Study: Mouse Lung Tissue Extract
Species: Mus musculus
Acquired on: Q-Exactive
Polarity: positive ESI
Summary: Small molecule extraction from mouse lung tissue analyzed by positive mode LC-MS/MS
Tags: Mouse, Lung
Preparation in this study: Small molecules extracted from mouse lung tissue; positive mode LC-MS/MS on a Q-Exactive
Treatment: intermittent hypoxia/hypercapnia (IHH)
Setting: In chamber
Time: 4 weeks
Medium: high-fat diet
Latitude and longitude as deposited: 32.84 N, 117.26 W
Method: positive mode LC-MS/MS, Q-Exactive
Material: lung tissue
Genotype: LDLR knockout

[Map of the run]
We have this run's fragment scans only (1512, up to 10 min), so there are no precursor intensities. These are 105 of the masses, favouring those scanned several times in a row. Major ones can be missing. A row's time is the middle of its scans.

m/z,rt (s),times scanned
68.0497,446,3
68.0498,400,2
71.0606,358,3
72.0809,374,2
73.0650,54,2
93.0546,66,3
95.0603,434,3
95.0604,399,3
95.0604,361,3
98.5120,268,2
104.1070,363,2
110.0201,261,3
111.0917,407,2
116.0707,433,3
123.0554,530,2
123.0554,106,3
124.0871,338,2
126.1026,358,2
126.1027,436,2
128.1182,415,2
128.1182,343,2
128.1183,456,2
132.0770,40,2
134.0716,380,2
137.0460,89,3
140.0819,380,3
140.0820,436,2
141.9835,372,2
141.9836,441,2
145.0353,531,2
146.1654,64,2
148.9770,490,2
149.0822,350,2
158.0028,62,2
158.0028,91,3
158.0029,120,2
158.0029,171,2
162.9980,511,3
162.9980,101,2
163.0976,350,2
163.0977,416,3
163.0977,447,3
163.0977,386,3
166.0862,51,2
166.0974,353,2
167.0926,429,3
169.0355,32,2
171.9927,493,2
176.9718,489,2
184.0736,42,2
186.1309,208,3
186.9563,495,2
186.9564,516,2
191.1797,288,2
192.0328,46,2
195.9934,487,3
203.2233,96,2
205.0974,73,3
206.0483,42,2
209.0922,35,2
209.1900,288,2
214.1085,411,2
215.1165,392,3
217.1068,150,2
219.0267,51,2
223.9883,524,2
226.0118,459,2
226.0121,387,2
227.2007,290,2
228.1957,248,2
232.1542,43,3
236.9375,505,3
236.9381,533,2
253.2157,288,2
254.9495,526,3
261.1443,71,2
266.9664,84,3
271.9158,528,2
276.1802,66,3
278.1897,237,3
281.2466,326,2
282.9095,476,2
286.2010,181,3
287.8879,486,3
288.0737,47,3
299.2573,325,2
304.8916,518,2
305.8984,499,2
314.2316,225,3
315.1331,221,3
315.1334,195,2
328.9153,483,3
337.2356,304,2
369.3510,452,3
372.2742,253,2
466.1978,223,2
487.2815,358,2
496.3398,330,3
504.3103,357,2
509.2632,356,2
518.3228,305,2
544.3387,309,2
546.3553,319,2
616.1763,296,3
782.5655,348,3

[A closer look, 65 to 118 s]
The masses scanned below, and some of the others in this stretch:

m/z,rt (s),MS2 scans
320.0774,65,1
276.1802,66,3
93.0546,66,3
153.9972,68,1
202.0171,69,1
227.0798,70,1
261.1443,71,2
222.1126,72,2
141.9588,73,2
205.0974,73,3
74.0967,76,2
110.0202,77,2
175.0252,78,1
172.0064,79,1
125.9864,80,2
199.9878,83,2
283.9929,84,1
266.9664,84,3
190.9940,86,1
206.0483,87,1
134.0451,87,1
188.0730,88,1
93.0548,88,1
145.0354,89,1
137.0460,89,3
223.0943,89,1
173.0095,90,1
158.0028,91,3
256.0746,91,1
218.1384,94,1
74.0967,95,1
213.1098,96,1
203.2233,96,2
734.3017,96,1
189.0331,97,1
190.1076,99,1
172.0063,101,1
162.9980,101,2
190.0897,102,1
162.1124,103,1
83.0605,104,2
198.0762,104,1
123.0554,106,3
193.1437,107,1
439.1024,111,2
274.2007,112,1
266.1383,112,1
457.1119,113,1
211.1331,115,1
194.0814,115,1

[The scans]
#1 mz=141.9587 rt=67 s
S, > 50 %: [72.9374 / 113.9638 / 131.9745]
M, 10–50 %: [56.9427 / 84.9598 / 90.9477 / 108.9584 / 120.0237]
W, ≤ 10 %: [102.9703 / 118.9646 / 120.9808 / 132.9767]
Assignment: Likely inorganic or metal-containing ion. (p = 0.80)

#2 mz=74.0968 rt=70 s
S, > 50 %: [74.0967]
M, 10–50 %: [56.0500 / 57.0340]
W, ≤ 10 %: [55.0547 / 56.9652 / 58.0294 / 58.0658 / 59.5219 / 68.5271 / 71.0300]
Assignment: Best ion formula, uncertain: C4H12N+.

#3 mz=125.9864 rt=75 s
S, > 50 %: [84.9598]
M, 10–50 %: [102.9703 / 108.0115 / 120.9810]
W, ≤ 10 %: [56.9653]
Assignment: Likely calcium adduct ion: CaC3H4NO2+. (p = 0.65)

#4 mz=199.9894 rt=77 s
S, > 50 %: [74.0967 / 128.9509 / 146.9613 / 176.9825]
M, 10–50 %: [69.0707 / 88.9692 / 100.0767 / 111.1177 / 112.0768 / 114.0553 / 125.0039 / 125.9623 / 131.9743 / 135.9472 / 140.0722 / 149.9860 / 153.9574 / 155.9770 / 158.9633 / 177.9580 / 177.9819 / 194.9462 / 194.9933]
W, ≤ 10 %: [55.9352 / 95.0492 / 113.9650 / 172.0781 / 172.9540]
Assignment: Likely inorganic or metal-containing ion. (p = 0.80)

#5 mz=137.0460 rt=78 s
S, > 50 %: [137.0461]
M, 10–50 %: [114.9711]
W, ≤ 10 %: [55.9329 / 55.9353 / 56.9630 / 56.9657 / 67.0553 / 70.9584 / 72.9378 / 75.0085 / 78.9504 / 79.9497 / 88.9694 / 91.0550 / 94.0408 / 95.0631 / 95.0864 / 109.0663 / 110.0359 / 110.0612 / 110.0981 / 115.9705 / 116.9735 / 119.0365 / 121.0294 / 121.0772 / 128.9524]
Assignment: Best ion formula, uncertain: C5H5N4O+. A better scan would help confirm this.

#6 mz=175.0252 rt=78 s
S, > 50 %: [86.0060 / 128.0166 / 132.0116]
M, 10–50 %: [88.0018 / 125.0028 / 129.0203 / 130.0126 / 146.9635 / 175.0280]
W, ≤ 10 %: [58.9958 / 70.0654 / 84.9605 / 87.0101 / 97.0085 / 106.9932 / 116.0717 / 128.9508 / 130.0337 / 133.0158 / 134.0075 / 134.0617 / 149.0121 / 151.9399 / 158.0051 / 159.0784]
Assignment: Ion C6H8NO3S+, likely [M+H]+ of C6H7NO3S; structure open. What was isolated is the M+1 isotope of that ion. (p = 0.72)

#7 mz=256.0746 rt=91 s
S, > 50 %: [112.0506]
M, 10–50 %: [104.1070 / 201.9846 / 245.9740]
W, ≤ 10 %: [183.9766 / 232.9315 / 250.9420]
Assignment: Candidate ion formulas, none certain: C10H14N3O3S+, score 0.24. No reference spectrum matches.

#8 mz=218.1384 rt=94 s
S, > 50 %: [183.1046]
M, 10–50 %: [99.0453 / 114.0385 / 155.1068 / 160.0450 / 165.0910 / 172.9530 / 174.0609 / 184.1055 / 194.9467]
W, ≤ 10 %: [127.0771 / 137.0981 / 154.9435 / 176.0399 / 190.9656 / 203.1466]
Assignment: Best ion formula, uncertain: C10H20NO4+. The call may need more than this one scan.

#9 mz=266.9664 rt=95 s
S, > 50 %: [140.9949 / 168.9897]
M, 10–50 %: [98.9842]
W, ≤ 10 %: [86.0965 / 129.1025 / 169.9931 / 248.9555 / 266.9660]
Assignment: Likely 2,3-Bisphosphoglyceric acid, O=C(O)C(COP(=O)(O)O)OP(=O)(O)O (C3H8O10P2, [M+H]+). (p = 0.76). Likely class: Organic phosphonic acids and derivatives.
Peak formulas, by exact mass:
266.9660: C3H9O10P2+ precursor
248.9555: C3H7O9P2+
168.9897: C3H6O6P+
140.9949: C2H6O5P+
98.9842: H4O4P+
Structure candidates for C3H8O10P2 [M+H]+, most likely first:
2,3-Bisphosphoglyceric acid, O=C(O)C(COP(=O)(O)O)OP(=O)(O)O, p=0.76
1,3-Bisphosphoglyceric acid, O=C(OP(=O)(O)O)C(O)COP(=O)(O)O, p=0.09
(1,2-dihydroxy-3-oxo-3-phosphonooxypropyl)phosphonic acid, O=C(OP(=O)(O)O)C(O)C(O)P(=O)(O)O, p=0.03
not listed, p=0.12

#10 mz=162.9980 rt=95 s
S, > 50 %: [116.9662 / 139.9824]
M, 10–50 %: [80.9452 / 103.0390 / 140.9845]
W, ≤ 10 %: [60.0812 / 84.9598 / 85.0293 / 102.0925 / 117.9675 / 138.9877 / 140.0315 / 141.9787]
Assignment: Likely inorganic or metal-containing ion. (p = 0.80)

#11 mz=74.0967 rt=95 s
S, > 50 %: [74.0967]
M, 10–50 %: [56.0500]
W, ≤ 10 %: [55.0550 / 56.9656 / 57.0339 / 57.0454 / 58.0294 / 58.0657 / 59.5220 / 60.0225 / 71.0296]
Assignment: Best ion formula, uncertain: C4H12N+.

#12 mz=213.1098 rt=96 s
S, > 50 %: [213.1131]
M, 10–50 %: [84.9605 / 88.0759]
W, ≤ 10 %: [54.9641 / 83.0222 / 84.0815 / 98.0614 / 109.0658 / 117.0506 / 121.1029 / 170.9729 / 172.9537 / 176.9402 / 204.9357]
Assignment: By mass alone: 88.0759 C4H10NO+. Formula: undetermined. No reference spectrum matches.

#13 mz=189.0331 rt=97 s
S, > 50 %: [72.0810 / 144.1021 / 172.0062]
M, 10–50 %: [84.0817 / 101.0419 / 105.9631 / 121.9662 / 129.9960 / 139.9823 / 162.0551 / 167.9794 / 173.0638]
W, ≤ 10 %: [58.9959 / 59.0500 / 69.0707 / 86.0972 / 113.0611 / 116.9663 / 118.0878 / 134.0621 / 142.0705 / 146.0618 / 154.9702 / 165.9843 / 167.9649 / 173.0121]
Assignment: Best ion formula, uncertain: C6H9N2O3S+. Another ion of the same compound would help confirm this. Some main peaks are unassigned, so the spectrum may be mixed.

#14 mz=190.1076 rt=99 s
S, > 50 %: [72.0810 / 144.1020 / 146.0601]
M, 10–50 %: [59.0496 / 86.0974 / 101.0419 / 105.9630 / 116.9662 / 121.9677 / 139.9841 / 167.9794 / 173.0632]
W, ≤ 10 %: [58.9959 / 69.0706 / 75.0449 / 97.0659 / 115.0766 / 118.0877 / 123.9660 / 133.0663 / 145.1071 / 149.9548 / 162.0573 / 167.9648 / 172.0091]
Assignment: Best ion formula, uncertain: C8H16NO4+. Some main peaks are unassigned, so the spectrum may be mixed.

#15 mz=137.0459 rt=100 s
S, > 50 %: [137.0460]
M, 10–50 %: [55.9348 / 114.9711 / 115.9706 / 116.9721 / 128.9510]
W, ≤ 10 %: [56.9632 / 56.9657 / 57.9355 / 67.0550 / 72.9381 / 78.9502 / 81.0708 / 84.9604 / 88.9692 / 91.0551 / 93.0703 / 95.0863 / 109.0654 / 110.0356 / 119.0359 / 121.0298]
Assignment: Best ion formula, uncertain: C5H5N4O+.

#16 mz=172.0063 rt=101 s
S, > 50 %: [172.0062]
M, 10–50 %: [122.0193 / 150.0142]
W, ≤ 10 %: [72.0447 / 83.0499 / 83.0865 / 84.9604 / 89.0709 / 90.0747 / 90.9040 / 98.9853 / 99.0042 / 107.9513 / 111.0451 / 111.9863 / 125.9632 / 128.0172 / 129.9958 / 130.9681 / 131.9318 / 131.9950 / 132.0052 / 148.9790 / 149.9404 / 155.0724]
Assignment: Best ion formula, uncertain: C6H6NO3S+.

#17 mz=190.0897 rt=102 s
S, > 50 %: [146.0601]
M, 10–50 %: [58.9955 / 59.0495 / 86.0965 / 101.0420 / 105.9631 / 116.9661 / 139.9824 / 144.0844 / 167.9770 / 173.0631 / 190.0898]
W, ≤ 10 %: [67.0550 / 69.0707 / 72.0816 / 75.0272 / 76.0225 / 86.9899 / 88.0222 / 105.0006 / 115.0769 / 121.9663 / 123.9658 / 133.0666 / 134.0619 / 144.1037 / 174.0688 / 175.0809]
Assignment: Ion C8H16NO2S+, likely [M+H]+ of C8H15NO2S; structure open. Some main peaks are unassigned, so the spectrum may be mixed.

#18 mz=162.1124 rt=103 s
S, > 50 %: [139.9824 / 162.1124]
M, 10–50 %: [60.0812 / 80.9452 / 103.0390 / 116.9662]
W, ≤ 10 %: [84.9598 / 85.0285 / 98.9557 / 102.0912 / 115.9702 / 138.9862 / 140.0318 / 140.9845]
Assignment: The ion is C7H16NO3+. Some main peaks are unassigned, so the spectrum may be mixed.

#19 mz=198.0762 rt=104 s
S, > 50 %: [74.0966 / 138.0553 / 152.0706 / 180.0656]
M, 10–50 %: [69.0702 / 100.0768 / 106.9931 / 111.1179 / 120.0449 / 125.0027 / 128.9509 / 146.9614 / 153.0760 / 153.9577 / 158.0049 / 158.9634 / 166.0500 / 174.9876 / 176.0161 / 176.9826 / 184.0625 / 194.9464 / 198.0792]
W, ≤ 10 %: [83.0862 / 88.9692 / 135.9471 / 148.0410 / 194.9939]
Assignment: Best ion formula, uncertain: C9H12NO4+. Possibly formed in the source.

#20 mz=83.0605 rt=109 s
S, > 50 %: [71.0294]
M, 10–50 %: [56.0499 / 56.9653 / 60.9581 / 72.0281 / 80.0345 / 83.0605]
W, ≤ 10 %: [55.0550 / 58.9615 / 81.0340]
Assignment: Best ion formula, uncertain: C4H7N2+. The call may need more than this one scan. Some main peaks are unassigned, so the spectrum may be mixed.

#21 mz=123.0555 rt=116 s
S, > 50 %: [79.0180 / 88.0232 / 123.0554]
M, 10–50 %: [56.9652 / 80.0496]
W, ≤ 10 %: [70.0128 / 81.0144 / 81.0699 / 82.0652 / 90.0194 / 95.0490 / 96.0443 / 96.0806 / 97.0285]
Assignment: Ion C6H7N2O+, likely [M+H]+ of C6H6N2O; structure open.

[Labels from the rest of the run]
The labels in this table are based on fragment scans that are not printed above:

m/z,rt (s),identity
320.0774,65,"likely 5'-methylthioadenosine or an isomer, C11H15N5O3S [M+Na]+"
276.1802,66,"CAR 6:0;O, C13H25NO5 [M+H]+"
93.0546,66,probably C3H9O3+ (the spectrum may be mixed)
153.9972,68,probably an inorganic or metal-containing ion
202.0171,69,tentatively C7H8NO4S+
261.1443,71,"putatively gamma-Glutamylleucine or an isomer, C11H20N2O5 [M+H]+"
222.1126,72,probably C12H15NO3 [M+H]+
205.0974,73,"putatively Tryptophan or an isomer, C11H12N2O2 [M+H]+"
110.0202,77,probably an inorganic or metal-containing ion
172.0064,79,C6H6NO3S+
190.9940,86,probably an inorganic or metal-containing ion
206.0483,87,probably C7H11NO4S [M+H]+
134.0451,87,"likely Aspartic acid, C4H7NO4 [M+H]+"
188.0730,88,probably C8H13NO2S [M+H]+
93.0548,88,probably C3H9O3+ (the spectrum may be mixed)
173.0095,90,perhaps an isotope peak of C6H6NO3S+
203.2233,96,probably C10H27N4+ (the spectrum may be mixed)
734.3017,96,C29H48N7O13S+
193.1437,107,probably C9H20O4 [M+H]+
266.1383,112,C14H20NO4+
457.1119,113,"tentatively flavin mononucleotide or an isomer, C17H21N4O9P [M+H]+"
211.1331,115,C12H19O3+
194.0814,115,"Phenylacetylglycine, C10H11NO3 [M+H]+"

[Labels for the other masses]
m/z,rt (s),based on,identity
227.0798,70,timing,probably [M+Na]+ of the molecule that gives 205.0974 (putatively Tryptophan or an isomer)
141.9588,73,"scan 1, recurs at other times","probably an inorganic or metal-containing ion (perhaps background, or a peak's tail)"
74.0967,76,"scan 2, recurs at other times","tentatively C4H12N+ (perhaps background, or a peak's tail)"
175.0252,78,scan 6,perhaps an isotope peak of C6H8NO3S+
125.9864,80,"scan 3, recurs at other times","probably a calcium adduct ion (perhaps background, or a peak's tail)"
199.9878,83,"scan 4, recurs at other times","probably an inorganic or metal-containing ion (perhaps background, or a peak's tail)"
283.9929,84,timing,"probably [M+NH4]+ of the molecule that gives 266.9664 (likely 2,3-Bisphosphoglyceric acid)"
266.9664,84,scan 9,"likely 2,3-Bisphosphoglyceric acid, C3H8O10P2 [M+H]+"
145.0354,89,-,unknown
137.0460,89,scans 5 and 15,tentatively C5H5N4O+
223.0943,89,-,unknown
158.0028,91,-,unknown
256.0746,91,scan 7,unknown
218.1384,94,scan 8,tentatively C10H20NO4+
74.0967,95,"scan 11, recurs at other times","tentatively C4H12N+ (perhaps background, or a peak's tail)"
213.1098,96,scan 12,unknown
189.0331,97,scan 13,tentatively C6H9N2O3S+ (the spectrum may be mixed)
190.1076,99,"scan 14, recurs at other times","tentatively C8H16NO4+ (the spectrum may be mixed) (perhaps background, or a peak's tail)"
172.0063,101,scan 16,tentatively C6H6NO3S+
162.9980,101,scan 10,probably an inorganic or metal-containing ion
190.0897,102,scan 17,probably C8H15NO2S [M+H]+ (the spectrum may be mixed)
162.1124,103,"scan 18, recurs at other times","probably C7H16NO3+ (the spectrum may be mixed) (perhaps background, or a peak's tail)"
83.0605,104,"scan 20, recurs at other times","tentatively C4H7N2+ (the spectrum may be mixed) (perhaps background, or a peak's tail)"
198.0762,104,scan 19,tentatively C9H12NO4+
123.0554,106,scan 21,probably C6H6N2O [M+H]+
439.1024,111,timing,probably [M+H-H2O]+ of the molecule that gives 457.1119 (tentatively flavin mononucleotide or an isomer)
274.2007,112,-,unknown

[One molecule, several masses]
- At 73 s, 2 masses probably come from one molecule, putatively Tryptophan or an isomer (C11H12N2O2): 205.0974 [M+H]+ and 227.0798 [M+Na]+.
- At 84 s, 2 masses probably come from one molecule, likely 2,3-Bisphosphoglyceric acid (C3H8O10P2): 266.9664 [M+H]+ and 283.9929 [M+NH4]+.
- At 113 s, 2 masses probably come from one molecule, tentatively flavin mononucleotide or an isomer (C17H21N4O9P): 457.1119 [M+H]+ and 439.1024 [M+H-H2O]+.